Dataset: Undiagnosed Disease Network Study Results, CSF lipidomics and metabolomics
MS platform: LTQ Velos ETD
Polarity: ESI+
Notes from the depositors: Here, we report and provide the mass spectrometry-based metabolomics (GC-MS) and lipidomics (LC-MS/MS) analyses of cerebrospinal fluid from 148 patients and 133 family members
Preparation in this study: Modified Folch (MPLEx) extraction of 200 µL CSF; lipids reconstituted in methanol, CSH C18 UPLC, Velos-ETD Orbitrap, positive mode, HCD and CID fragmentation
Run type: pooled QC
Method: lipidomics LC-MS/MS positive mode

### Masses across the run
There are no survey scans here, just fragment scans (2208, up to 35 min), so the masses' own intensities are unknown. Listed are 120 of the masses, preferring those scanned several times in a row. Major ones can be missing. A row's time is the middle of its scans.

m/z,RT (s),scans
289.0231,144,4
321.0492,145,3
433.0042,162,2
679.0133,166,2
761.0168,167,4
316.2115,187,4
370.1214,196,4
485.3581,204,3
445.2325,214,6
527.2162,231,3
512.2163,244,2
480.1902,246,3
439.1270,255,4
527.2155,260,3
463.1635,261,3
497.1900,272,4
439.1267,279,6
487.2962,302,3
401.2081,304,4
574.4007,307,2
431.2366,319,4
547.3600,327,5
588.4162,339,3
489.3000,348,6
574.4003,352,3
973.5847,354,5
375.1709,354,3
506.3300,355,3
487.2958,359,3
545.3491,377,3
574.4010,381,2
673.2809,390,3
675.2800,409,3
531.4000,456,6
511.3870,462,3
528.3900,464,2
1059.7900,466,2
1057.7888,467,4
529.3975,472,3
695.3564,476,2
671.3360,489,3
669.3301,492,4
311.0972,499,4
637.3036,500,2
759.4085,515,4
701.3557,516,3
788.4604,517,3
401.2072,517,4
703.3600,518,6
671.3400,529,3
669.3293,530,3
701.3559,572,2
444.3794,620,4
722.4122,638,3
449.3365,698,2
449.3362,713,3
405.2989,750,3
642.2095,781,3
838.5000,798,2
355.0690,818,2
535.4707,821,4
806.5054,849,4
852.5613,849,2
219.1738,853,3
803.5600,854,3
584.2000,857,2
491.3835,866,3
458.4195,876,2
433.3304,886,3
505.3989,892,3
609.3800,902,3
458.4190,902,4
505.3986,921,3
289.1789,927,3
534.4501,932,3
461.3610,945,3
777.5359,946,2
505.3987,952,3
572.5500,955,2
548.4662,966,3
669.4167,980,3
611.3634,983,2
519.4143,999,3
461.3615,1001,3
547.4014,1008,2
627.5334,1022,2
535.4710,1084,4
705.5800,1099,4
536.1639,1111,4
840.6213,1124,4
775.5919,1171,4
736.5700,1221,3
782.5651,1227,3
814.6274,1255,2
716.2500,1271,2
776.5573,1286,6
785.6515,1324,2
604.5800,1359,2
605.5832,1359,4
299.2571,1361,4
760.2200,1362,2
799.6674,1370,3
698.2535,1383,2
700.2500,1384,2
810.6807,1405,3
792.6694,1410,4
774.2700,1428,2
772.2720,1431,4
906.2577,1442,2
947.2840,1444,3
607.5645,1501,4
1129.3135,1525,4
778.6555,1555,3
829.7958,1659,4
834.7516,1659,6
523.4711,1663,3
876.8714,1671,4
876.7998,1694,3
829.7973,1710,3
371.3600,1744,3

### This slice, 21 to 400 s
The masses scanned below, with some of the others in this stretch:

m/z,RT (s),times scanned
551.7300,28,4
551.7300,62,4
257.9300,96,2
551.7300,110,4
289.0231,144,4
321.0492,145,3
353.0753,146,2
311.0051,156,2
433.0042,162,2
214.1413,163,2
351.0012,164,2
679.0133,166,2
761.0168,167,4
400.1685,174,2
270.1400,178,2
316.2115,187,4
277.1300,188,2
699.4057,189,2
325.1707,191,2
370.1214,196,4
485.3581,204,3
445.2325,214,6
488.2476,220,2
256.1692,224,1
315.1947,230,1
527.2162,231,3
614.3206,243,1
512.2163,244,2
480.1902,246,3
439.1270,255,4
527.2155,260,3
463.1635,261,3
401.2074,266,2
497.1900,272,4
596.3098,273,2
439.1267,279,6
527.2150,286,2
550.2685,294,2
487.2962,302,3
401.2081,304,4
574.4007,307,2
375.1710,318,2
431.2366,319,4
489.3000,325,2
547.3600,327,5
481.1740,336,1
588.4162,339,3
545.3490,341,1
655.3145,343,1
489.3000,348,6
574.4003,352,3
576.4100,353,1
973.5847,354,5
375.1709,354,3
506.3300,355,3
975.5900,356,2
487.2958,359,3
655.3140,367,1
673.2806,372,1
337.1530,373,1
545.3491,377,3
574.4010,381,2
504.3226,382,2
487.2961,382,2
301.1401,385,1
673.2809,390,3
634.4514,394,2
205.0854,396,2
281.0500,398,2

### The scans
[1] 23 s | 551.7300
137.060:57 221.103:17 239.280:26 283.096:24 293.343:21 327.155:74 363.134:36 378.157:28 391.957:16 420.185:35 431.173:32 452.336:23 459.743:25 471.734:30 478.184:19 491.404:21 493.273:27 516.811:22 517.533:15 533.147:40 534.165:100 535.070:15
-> Reads as inorganic or metal-containing ion. This scan alone may not settle the call.

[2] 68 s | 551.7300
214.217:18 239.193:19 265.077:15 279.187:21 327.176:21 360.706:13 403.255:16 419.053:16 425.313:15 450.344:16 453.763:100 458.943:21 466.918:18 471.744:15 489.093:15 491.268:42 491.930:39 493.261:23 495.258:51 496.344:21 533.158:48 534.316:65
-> Reads as inorganic or metal-containing ion. This scan alone may not settle the call.

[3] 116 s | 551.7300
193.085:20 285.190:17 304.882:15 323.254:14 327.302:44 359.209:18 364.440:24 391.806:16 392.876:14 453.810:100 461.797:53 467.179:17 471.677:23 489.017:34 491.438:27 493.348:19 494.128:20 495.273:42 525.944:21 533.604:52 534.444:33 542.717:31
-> Reads as inorganic or metal-containing ion. This scan alone may not settle the call.

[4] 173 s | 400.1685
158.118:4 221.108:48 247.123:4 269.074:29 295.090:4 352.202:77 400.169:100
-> Neutral formula C21H25N3O3S ([M+H]+); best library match Quetiapine Sulfoxide, SMILES O=S1c2ccccc2N=C(N2CCN(CCOCCO)CC2)c2ccccc21. (Organoheterocyclic compounds > Benzothiazepines).
Peaks: 158.118 C8H16NO2+; 221.108 C15H13N2+ (loss of C6H13NO3S); 247.123 C17H15N2+ (loss of C4H11NO3S); 269.074 C15H13N2OS+ (loss of C6H13NO2); 295.090 C17H15N2OS+ (loss of C4H11NO2); 352.202 C21H26N3O2+ (loss of OS); 400.169 C21H26N3O3S+ precursor

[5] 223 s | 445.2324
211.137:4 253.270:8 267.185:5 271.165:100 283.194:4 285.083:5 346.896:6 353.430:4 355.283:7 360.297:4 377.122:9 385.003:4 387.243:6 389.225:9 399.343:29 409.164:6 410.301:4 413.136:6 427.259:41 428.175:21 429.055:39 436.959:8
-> Tentative composition C24H33N2O6+.

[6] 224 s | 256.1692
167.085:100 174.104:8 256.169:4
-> Composition C17H22NO+; not identified further. Class: Benzene and substituted derivatives.
Peaks: 167.085 C13H11+ (loss of C4H11NO); 256.169 C17H22NO+ precursor

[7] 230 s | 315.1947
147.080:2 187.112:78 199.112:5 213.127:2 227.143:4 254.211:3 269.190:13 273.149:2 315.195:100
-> [M+H]+, C20H26O3, CC(C)c1ccc2c(c1)C(=O)CC1C(C)(C(=O)O)CCCC21C, 1,4a-dimethyl-9-oxo-7-propan-2-yl-3,4,10,10a-tetrahydro-2H-phenanthrene-1-carboxylic acid [level 2].
Peaks: 147.080 C10H11O+ (loss of C10H16O2); 187.112 C13H15O+ (loss of C7H12O2); 199.112 C14H15O+ (loss of C6H12O2); 213.127 C15H17O+ (loss of C5H10O2); 227.143 C16H19O+ (loss of C4H8O2); 269.190 C19H25O+ (loss of CH2O2); 273.149 C17H21O3+ (loss of C3H6); 315.195 C20H27O3+ precursor

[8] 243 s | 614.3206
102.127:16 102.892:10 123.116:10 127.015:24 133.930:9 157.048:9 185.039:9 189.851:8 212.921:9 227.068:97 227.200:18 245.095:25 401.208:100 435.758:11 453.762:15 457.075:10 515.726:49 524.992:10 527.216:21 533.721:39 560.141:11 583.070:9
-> Tentative composition C36H44N3O6+.

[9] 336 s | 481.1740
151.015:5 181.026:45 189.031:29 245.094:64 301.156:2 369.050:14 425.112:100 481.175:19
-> Precursor loses C4H8 to 425.112. Formula candidates: C20H35O9P2+ 0.44. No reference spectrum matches.

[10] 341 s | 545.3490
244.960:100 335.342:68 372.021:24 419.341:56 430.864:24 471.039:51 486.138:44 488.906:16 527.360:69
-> Tentative composition C31H50N2O4P+. This ion alone may not settle the call. Much of the strong signal is not assigned to this ion.

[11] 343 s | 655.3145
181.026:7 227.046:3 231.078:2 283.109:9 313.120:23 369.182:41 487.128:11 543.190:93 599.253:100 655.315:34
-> Precursor loses C4H8 to 599.253. Formula candidates: C40H44N2NaO5+ 0.20. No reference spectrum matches.

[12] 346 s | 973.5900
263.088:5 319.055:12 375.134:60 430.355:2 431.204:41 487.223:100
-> Tentative composition C58H87O8P2+. This scan alone may not settle the call.

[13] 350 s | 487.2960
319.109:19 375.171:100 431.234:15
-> [M+H]+ of C29H43O4P; best candidate, uncertain: CC(C)(C)c1cc2c(c(C(C)(C)C)c1)OP(=O)(O)Oc1c(cc(C(C)(C)C)cc1C(C)(C)C)C2. Class: Organic phosphoric acids and derivatives.
Peaks: 319.109 C17H20O4P+ (loss of C12H24); 375.171 C21H28O4P+ (loss of C8H16); 431.234 C25H36O4P+ (loss of C4H8)
Chance of each structure for C29H43O4P [M+H]+: CC(C)(C)c1cc2c(c(C(C)(C)C)c1)OP(=O)(O)Oc1c(cc(C(C)(C)C)cc1C(C)(C)C)C2 0.54; CC(C)(C)c1ccc2c(C(C)(C)C)c1Cc1c(C(C)(C)C)ccc(c1C(C)(C)C)OP(=O)(O)O2 0.04; COP1(=O)Oc2c(cc(C(C)(C)C)cc2C(C)(C)C)-c2cc(C(C)(C)C)cc(C(C)(C)C)c2O1 0.04; CC(C)(C)c1cc2c(c(C(C)(C)C)c1)Cc1c(cc(C(C)(C)C)cc1C(C)(C)C)OP(=O)(O)O2 0.04; not listed 0.34

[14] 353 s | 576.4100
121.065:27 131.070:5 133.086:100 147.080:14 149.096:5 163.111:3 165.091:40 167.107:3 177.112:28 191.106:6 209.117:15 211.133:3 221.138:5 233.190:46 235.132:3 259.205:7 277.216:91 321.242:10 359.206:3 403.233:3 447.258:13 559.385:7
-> [M+NH4]+ of C30H54O9; best candidate, uncertain: Anapoe-X-114, CC(C)(C)CC(C)(C)c1ccc(OCCOCCOCCOCCOCCOCCOCCOCCO)cc1. Class: Benzene and substituted derivatives.
Peaks: 121.065 C8H9O+; 131.070 C6H11O3+; 133.086 C6H13O3+; 147.080 C10H11O+; 149.096 C10H13O+; 165.091 C10H13O2+; 177.112 C8H17O4+; 191.106 C12H15O2+; 209.117 C12H17O3+; 221.138 C10H21O5+; 233.190 C16H25O+; 259.205 C18H27O+; 277.216 C18H29O2+; 447.258 C22H39O9+ (loss of C8H19N); 559.385 C30H55O9+ (loss of NH3)
Chance of each structure for C30H54O9 [M+NH4]+: Anapoe-X-114, CC(C)(C)CC(C)(C)c1ccc(OCCOCCOCCOCCOCCOCCOCCOCCO)cc1 0.61; not listed 0.39

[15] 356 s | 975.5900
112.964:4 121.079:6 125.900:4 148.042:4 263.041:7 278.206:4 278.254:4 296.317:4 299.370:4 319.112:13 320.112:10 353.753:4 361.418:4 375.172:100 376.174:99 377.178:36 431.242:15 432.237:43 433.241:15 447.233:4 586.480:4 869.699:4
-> Tentative composition C58H87O8P2+. What was isolated is the M+2 isotope of that ion.

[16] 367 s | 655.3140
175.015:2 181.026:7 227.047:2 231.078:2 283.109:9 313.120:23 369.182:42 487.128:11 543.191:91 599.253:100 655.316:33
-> Precursor loses C4H8 to 599.253. Formula candidates: C40H44N2NaO5+ 0.25. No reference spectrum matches.

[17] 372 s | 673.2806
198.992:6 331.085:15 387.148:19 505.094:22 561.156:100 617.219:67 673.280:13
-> Precursor loses C4H8 to 617.219. Formula candidates: C33H46NaO13+ 0.51. The first would be C33H46O13 as [M+Na]+. Under C33H46NaO13+: assigned ions: 617.219 C29H38NaO13+, 561.156 C25H30NaO13+, 505.094 C21H22NaO13+, 387.148 C14H27O12+, 331.085 C10H19O12+. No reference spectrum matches.

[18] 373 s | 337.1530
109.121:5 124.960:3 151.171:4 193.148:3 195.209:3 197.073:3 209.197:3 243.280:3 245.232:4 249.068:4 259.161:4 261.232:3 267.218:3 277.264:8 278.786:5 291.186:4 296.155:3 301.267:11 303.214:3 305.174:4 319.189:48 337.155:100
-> Tentative composition C16H27NaO4P+. This ion alone may not settle the call.

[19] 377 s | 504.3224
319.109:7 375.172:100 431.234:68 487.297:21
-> Tentative composition C29H47NO4P+.
Peaks: 319.109 C17H20O4P+ (loss of C12H27N); 375.172 C21H28O4P+ (loss of C8H19N); 431.234 C25H36O4P+ (loss of C4H11N); 487.297 C29H44O4P+ (loss of NH3)
Chance of each structure for C29H43O4P [M+NH4]+: CC(C)(C)c1cc2c(c(C(C)(C)C)c1)OP(=O)(O)Oc1c(cc(C(C)(C)C)cc1C(C)(C)C)C2 0.47; not listed 0.53

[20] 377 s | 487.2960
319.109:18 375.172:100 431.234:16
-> [M+H]+ of C29H43O4P; best candidate, uncertain: CC(C)(C)c1cc2c(c(C(C)(C)C)c1)OP(=O)(O)Oc1c(cc(C(C)(C)C)cc1C(C)(C)C)C2. Class: Organic phosphoric acids and derivatives.
Peaks: 319.109 C17H20O4P+ (loss of C12H24); 375.172 C21H28O4P+ (loss of C8H16); 431.234 C25H36O4P+ (loss of C4H8)
Chance of each structure for C29H43O4P [M+H]+: CC(C)(C)c1cc2c(c(C(C)(C)C)c1)OP(=O)(O)Oc1c(cc(C(C)(C)C)cc1C(C)(C)C)C2 0.54; CC(C)(C)c1ccc2c(C(C)(C)C)c1Cc1c(C(C)(C)C)ccc(c1C(C)(C)C)OP(=O)(O)O2 0.04; COP1(=O)Oc2c(cc(C(C)(C)C)cc2C(C)(C)C)-c2cc(C(C)(C)C)cc(C(C)(C)C)c2O1 0.04; CC(C)(C)c1cc2c(c(C(C)(C)C)c1)Cc1c(cc(C(C)(C)C)cc1C(C)(C)C)OP(=O)(O)O2 0.04; not listed 0.34

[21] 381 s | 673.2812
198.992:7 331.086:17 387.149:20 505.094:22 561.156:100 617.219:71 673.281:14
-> Precursor loses C4H8 to 617.219. Formula candidates: C33H46NaO13+ 0.55. The first would be C33H46O13 as [M+Na]+. Under C33H46NaO13+: assigned product ions: 617.219 C29H38NaO13+, 561.156 C25H30NaO13+, 505.094 C21H22NaO13+, 387.149 C14H27O12+, 331.086 C10H19O12+. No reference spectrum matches.

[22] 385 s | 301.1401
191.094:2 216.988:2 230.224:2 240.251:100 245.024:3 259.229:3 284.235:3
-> Composition C16H22NaO4+; not identified further. This ion alone may not settle the call.

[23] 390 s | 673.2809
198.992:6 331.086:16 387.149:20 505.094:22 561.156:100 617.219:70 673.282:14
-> Precursor loses C4H8 to 617.219. Formula candidates: C33H46NaO13+ 0.55. The first would be C33H46O13 as [M+Na]+. Under C33H46NaO13+: fragment formulas: 617.219 C29H38NaO13+, 561.156 C25H30NaO13+, 505.094 C21H22NaO13+, 387.149 C14H27O12+, 331.086 C10H19O12+. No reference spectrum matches.

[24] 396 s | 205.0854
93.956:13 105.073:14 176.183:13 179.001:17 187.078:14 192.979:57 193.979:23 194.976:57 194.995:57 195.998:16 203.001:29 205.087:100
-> Tentative composition C12H13O3+. This scan alone may not settle the call.

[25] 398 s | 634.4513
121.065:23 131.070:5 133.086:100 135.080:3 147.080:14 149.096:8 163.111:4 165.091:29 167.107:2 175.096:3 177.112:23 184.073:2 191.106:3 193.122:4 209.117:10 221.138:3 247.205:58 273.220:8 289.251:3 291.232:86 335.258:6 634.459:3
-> [M+NH4]+ of C33H60O10; best candidate, uncertain: Nonoxynol-9, CCCCCCCCCc1ccc(OCCOCCOCCOCCOCCOCCOCCOCCOCCO)cc1. Class: Phenol ethers.
Peaks: 121.065 C8H9O+; 131.070 C6H11O3+; 133.086 C6H13O3+; 147.080 C10H11O+; 149.096 C10H13O+; 165.091 C10H13O2+; 177.112 C8H17O4+; 193.122 C12H17O2+; 209.117 C12H17O3+; 247.205 C17H27O+; 273.220 C19H29O+; 291.232 C19H31O2+; 335.258 C21H35O3+; 634.459 C33H64NO10+ precursor
Chance of each structure for C33H60O10 [M+NH4]+: Nonoxynol-9, CCCCCCCCCc1ccc(OCCOCCOCCOCCOCCOCCOCCOCCOCCO)cc1 0.52; CCC(C)CCC(CC)c1ccc(OCCOCCOCCOCCOCCOCCOCCOCCOCCO)cc1 0.07; CCC(C)CC(C)(CC)c1ccc(OCCOCCOCCOCCOCCOCCOCCOCCOCCO)cc1 0.06; CCCCCCC(C)(C)c1ccc(OCCOCCOCCOCCOCCOCCOCCOCCOCCO)cc1 0.05; not listed 0.30

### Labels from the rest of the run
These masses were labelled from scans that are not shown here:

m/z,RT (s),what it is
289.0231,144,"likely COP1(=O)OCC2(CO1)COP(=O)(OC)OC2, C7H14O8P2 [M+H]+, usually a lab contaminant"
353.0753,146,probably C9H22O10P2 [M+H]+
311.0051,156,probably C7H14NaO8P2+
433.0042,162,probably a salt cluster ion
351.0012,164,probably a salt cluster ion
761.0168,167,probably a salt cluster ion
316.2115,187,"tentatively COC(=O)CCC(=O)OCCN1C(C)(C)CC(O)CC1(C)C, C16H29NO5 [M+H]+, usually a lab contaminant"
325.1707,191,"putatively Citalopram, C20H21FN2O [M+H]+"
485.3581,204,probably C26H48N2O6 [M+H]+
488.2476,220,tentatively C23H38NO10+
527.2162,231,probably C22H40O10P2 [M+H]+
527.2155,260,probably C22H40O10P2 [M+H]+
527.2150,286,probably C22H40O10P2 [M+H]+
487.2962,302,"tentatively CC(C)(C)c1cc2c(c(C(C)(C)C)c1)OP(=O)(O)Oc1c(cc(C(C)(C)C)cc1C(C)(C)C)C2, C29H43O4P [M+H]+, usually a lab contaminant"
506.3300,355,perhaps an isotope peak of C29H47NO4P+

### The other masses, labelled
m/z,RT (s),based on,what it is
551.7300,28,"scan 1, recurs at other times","probably an inorganic or metal-containing ion (perhaps background, or a peak's tail)"
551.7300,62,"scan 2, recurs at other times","probably an inorganic or metal-containing ion (perhaps background, or a peak's tail)"
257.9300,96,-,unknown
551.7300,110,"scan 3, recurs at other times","probably an inorganic or metal-containing ion (perhaps background, or a peak's tail)"
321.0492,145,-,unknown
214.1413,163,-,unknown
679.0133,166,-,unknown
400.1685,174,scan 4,"putatively Quetiapine Sulfoxide, C21H25N3O3S [M+H]+"
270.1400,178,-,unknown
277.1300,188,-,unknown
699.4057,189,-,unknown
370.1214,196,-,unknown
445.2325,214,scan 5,tentatively C24H33N2O6+
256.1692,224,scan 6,C17H22NO+
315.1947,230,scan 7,"putatively 1,4a-dimethyl-9-oxo-7-propan-2-yl-3,4,10,10a-tetrahydro-2H-phenanthrene-1-carboxylic acid, C20H26O3 [M+H]+"
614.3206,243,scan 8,tentatively C36H44N3O6+
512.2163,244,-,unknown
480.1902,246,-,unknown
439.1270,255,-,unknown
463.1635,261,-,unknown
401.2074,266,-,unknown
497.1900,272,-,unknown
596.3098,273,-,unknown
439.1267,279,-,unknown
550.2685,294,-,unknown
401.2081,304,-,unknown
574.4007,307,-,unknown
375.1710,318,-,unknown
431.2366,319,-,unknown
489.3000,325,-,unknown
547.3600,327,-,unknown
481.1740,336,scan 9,unknown
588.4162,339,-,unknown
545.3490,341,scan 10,tentatively C31H50N2O4P+ (the spectrum may be mixed)
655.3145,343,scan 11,unknown
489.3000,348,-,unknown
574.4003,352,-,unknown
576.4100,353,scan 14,"tentatively Anapoe-X-114, C30H54O9 [M+NH4]+, usually a lab contaminant"
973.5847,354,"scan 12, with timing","probably [2M+H]+ of the molecule that gives 487.2958 (C29H43O4P), usually a lab contaminant"
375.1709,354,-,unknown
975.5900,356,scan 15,perhaps an isotope peak of C58H87O8P2+
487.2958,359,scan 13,"tentatively CC(C)(C)c1cc2c(c(C(C)(C)C)c1)OP(=O)(O)Oc1c(cc(C(C)(C)C)cc1C(C)(C)C)C2, C29H43O4P [M+H]+, usually a lab contaminant"
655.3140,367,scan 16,unknown
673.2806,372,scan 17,unknown
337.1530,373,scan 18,tentatively C16H27NaO4P+
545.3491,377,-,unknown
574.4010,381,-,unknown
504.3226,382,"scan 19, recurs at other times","tentatively C29H47NO4P+ (perhaps background, or a peak's tail)"
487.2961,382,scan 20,"tentatively CC(C)(C)c1cc2c(c(C(C)(C)C)c1)OP(=O)(O)Oc1c(cc(C(C)(C)C)cc1C(C)(C)C)C2, C29H43O4P [M+H]+, usually a lab contaminant"
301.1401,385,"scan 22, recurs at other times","probably C16H22NaO4+ (perhaps background, or a peak's tail)"
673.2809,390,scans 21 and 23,unknown
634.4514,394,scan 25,"tentatively Nonoxynol-9, C33H60O10 [M+NH4]+, usually a lab contaminant"
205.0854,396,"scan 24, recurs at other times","tentatively C12H13O3+ (perhaps background, or a peak's tail)"
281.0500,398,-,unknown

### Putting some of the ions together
- At 359 s, 2 masses probably come from one molecule, tentatively CC(C)(C)c1cc2c(c(C(C)(C)C)c1)OP(=O)(O)Oc1c(cc(C(C)(C)C)cc1C(C)(C)C)C2 (C29H43O4P), usually a lab contaminant: 487.2958 [M+H]+ and 973.5847 [2M+H]+.